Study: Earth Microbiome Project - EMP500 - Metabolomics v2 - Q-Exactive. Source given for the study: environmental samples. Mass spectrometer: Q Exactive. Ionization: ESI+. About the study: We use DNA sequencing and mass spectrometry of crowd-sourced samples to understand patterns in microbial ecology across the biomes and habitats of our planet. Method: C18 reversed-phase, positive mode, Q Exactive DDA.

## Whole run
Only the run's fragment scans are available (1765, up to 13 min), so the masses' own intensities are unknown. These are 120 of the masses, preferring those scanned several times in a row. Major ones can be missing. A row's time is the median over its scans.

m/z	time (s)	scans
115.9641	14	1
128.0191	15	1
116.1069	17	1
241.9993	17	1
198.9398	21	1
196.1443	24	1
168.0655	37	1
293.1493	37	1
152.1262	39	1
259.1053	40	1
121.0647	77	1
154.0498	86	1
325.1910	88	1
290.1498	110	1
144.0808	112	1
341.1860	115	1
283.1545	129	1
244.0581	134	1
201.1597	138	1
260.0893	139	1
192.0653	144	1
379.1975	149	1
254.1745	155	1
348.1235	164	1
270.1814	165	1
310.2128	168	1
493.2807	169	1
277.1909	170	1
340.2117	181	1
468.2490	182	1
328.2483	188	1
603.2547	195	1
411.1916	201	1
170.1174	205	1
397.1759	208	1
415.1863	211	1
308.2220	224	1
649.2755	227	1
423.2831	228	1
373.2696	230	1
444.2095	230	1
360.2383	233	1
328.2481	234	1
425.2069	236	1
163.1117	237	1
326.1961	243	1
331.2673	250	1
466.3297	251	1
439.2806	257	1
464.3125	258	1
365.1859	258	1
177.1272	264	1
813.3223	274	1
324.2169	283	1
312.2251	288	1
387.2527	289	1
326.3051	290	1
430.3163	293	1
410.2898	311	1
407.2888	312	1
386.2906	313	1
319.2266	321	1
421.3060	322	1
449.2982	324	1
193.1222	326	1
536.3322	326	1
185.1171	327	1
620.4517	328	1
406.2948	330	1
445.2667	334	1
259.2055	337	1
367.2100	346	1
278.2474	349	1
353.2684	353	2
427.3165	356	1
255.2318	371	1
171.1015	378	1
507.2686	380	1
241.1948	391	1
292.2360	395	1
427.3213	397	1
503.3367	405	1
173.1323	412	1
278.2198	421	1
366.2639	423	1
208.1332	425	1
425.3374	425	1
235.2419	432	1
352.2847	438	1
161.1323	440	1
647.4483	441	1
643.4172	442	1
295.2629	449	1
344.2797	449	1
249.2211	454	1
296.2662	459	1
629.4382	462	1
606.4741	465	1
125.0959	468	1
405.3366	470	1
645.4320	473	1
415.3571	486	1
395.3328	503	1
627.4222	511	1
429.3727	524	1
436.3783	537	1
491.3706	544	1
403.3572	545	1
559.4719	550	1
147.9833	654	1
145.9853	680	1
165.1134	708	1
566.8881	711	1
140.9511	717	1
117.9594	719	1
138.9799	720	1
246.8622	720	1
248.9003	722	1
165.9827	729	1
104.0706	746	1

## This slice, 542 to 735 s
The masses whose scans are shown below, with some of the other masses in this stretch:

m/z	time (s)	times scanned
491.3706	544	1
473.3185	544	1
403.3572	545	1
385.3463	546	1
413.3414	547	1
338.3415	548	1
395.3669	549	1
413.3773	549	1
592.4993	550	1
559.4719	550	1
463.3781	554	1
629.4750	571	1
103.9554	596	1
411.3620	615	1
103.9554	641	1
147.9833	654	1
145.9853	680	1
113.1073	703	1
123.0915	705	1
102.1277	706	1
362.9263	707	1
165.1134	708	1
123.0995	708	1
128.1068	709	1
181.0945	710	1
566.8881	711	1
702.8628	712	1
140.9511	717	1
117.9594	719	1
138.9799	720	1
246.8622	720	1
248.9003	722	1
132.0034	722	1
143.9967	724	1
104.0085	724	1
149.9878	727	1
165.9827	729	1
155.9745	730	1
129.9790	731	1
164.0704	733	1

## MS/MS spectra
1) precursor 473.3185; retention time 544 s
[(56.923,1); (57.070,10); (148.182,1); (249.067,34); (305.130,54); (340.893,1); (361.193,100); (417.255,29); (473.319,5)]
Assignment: C29H46O3P+; most likely C29H45O3P as [M+H]+. No structure assigned.
Assigned peaks: 57.070 C4H9+ | 249.067 C13H14O3P+ | 305.130 C17H22O3P+ | 361.193 C21H30O3P+ | 417.255 C25H38O3P+ (loss of C4H8) | 473.319 C29H46O3P+ precursor
Chance of each structure for C29H45O3P [M+H]+: CC(C)(C)c1ccc(OP(C)(=O)Oc2ccc(C(C)(C)C)cc2C(C)(C)C)c(C(C)(C)C)c1 (25%) | bis(2,4-ditert-butylphenyl) methyl phosphite, COP(Oc1ccc(C(C)(C)C)cc1C(C)(C)C)Oc1ccc(C(C)(C)C)cc1C(C)(C)C (14%) | Cc1cc(C(C)(C)C)c(OP(O)Oc2ccc(C(C)(C)C)cc2C(C)(C)C)c(C(C)(C)C)c1 (11%) | something else (50%)

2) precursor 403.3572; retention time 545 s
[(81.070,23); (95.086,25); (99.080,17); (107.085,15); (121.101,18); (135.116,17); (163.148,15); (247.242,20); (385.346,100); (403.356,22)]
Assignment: Ion formula C27H47O2+; adduct and structure open.
Assigned peaks: 81.070 C6H9+ | 95.086 C7H11+ | 99.080 C6H11O+ | 107.085 C8H11+ | 163.148 C12H19+ | 247.242 C18H31+ | 385.346 C27H45O+ (loss of H2O) | 403.356 C27H47O2+ precursor

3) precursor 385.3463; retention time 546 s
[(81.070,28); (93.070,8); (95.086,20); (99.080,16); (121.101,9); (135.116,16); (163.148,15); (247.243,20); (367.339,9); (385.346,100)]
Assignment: Ion formula C27H45O+; adduct and structure open.
Assigned peaks: 81.070 C6H9+ | 93.070 C7H9+ | 95.086 C7H11+ | 99.080 C6H11O+ | 163.148 C12H19+ | 247.243 C18H31+ | 385.346 C27H45O+ precursor

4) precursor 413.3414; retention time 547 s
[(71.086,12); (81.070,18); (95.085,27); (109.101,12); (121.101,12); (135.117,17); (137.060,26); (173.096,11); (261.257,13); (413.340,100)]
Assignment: Ion formula C28H45O2+; adduct and structure open.
Assigned peaks: 71.086 C5H11+ | 81.070 C6H9+ | 95.085 C7H11+ | 109.101 C8H13+ | 137.060 C8H9O2+ | 173.096 C12H13O+ | 261.257 C19H33+ | 413.340 C28H45O2+ precursor
Chance of each structure for C28H44O2 [M+H]+: 1alpha-hydroxyvitamin D2, C=C1C(=CC=C2CCCC3(C)C2CCC3C(C)C=CC(C)C(C)C)CC(O)CC1O (11%) | something else (89%)

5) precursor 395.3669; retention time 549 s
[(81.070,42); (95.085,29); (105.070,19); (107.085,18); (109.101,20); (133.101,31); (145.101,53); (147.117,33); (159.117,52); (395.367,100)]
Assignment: Ion formula C29H47+; adduct and structure open.
Assigned peaks: 81.070 C6H9+ | 95.085 C7H11+ | 105.070 C8H9+ | 107.085 C8H11+ | 109.101 C8H13+ | 145.101 C11H13+ | 147.117 C11H15+ | 159.117 C12H15+ | 395.367 C29H47+ precursor

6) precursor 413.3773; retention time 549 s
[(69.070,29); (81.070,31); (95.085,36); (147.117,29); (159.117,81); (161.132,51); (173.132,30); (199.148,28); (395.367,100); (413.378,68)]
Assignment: Level 3: related to the [M+H-H2O]+ ion of 7alpha-Hydroxycholesterol, CC(C)CCCC(C)C1CCC2C3C(O)C=C4CC(O)CCC4(C)C3CCC12C, with +C2H4 (+28.0313 Da). That gives C29H49O+.
Assigned peaks: 69.070 C5H9+ | 81.070 C6H9+ | 95.085 C7H11+ | 147.117 C11H15+ | 159.117 C12H15+ | 161.132 C12H17+ | 173.132 C13H17+ | 199.148 C15H19+ | 395.367 C29H47+ (loss of H2O) | 413.378 C29H49O+ precursor

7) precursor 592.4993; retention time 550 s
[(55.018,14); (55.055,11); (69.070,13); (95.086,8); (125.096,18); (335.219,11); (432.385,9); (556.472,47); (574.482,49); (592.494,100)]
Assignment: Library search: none. No formula scored well. By mass alone: 125.096 C8H13O+, 95.086 C7H11+, 69.070 C5H9+, 55.055 C4H7+, 55.018 C3H3O+.

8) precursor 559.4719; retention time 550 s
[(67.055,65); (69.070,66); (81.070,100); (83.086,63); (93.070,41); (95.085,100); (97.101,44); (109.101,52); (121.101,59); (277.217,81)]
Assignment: Ion formula C36H63O4+; adduct and structure open.
Assigned peaks: 67.055 C5H7+ | 69.070 C5H9+ | 81.070 C6H9+ | 83.086 C6H11+ | 93.070 C7H9+ | 95.085 C7H11+ | 97.101 C7H13+ | 109.101 C8H13+ | 277.217 C18H29O2+

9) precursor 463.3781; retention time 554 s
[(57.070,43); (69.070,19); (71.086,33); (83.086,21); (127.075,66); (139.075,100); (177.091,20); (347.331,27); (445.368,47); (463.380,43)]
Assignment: Ion formula C29H51O4+; adduct and structure open.
Assigned peaks: 57.070 C4H9+ | 69.070 C5H9+ | 71.086 C5H11+ | 83.086 C6H11+ | 127.075 C7H11O2+ | 139.075 C8H11O2+ | 177.091 C11H13O2+ | 347.331 C24H43O+ | 445.368 C29H49O3+ (loss of H2O) | 463.380 C29H51O4+ precursor

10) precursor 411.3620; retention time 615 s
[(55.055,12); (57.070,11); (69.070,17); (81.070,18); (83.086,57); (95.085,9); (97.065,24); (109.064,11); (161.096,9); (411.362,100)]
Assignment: Ion formula C29H47O+; adduct and structure open.
Assigned peaks: 55.055 C4H7+ | 57.070 C4H9+ | 69.070 C5H9+ | 81.070 C6H9+ | 83.086 C6H11+ | 95.085 C7H11+ | 97.065 C6H9O+ | 109.064 C7H9O+ | 161.096 C11H13O+ | 411.362 C29H47O+ precursor

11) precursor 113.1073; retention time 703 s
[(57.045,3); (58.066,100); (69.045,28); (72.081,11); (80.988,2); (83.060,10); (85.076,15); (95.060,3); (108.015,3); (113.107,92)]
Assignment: C6H13N2+; most likely C6H12N2 as [M+H]+. No structure assigned.
Assigned peaks: 58.066 C3H8N+ (loss of C3H5N) | 69.045 C3H5N2+ (loss of C3H8) | 72.081 C4H10N+ (loss of C2H3N) | 83.060 C4H7N2+ (loss of C2H6) | 85.076 C4H9N2+ (loss of C2H4) | 113.107 C6H13N2+ precursor
Chance of each structure for C6H13N2 [M]+: cyanomethyl-ethyl-dimethylazanium, CC[N+](C)(C)CC#N (15%) | something else (85%)

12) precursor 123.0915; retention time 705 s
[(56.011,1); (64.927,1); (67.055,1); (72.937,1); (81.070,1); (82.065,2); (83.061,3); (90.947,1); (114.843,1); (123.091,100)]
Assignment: Ion formula C7H11N2+; adduct and structure open.
Assigned peaks: 67.055 C5H7+ (loss of C2H4N2) | 81.070 C6H9+ (loss of CH2N2) | 82.065 C5H8N+ (loss of C2H3N) | 83.061 C4H7N2+ (loss of C3H4) | 123.091 C7H11N2+ precursor

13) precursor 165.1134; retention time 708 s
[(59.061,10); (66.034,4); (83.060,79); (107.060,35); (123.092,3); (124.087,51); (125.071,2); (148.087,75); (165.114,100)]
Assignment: Ion formula C8H13N4+; adduct and structure open.
Assigned peaks: 59.061 C2H7N2+ | 66.034 C4H4N+ (loss of C4H9N3) | 83.060 C4H7N2+ (loss of C4H6N2) | 107.060 C6H7N2+ (loss of C2H6N2) | 124.087 C6H10N3+ (loss of C2H3N) | 148.087 C8H10N3+ (loss of NH3) | 165.114 C8H13N4+ precursor

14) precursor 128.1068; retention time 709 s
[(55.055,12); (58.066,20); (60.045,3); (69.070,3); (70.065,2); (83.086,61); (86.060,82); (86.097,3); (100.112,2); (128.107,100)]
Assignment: Ion formula C7H14NO+; adduct and structure open.
Assigned peaks: 55.055 C4H7+ (loss of C3H7NO) | 58.066 C3H8N+ (loss of C4H6O) | 83.086 C6H11+ (loss of CH3NO) | 86.060 C4H8NO+ (loss of C3H6) | 128.107 C7H14NO+ precursor

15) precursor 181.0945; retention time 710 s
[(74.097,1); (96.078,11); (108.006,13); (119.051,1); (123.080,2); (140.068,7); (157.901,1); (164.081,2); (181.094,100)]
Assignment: C7H14N2NaO2+; most likely C7H14N2O2 as [M+Na]+. No structure assigned.
Assigned peaks: 74.097 C4H12N+ | 96.078 C4H11NNa+ (loss of C3H3NO2) | 108.006 C3H3NNaO2+ (loss of C4H11N) | 140.068 C5H11NNaO2+ (loss of C2H3N) | 181.094 C7H14N2NaO2+ precursor
Chance of each structure for C7H14N2O2 [M+Na]+: N-(diethylcarbamoyl)acetamide, CCN(CC)C(=O)NC(C)=O (14%) | something else (86%)

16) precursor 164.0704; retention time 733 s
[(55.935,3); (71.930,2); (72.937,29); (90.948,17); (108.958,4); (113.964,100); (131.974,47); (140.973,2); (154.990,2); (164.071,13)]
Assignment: Ion formula probably C9H10NO2+. This ion alone may not settle the call. Some main peaks are unassigned, so the spectrum may be mixed.

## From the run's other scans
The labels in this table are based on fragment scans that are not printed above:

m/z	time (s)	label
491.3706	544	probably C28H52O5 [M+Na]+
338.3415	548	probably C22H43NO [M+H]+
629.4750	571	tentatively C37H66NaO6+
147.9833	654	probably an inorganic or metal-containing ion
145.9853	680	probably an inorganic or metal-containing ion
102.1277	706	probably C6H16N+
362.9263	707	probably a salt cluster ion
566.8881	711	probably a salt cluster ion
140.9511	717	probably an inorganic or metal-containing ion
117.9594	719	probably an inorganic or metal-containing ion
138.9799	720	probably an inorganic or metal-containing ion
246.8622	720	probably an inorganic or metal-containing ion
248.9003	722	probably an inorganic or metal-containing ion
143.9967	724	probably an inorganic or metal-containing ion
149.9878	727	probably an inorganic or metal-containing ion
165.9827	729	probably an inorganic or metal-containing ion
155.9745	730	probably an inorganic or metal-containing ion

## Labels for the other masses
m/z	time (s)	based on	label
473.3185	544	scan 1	probably C29H45O3P [M+H]+
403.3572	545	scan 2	C27H47O2+
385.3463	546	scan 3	C27H45O+
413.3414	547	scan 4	C28H45O2+
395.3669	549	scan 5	C29H47+
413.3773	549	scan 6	C29H49O+
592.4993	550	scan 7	unknown
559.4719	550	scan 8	C36H63O4+
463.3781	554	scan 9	C29H51O4+
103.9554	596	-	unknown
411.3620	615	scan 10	C29H47O+
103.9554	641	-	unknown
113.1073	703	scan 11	probably C6H12N2 [M+H]+
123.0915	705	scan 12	C7H11N2+
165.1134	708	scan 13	C8H13N4+
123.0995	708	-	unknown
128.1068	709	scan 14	C7H14NO+
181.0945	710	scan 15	probably C7H14N2O2 [M+Na]+
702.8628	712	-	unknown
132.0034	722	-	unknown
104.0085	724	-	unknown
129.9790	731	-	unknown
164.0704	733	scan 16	tentatively C9H10NO2+ (the spectrum may be mixed)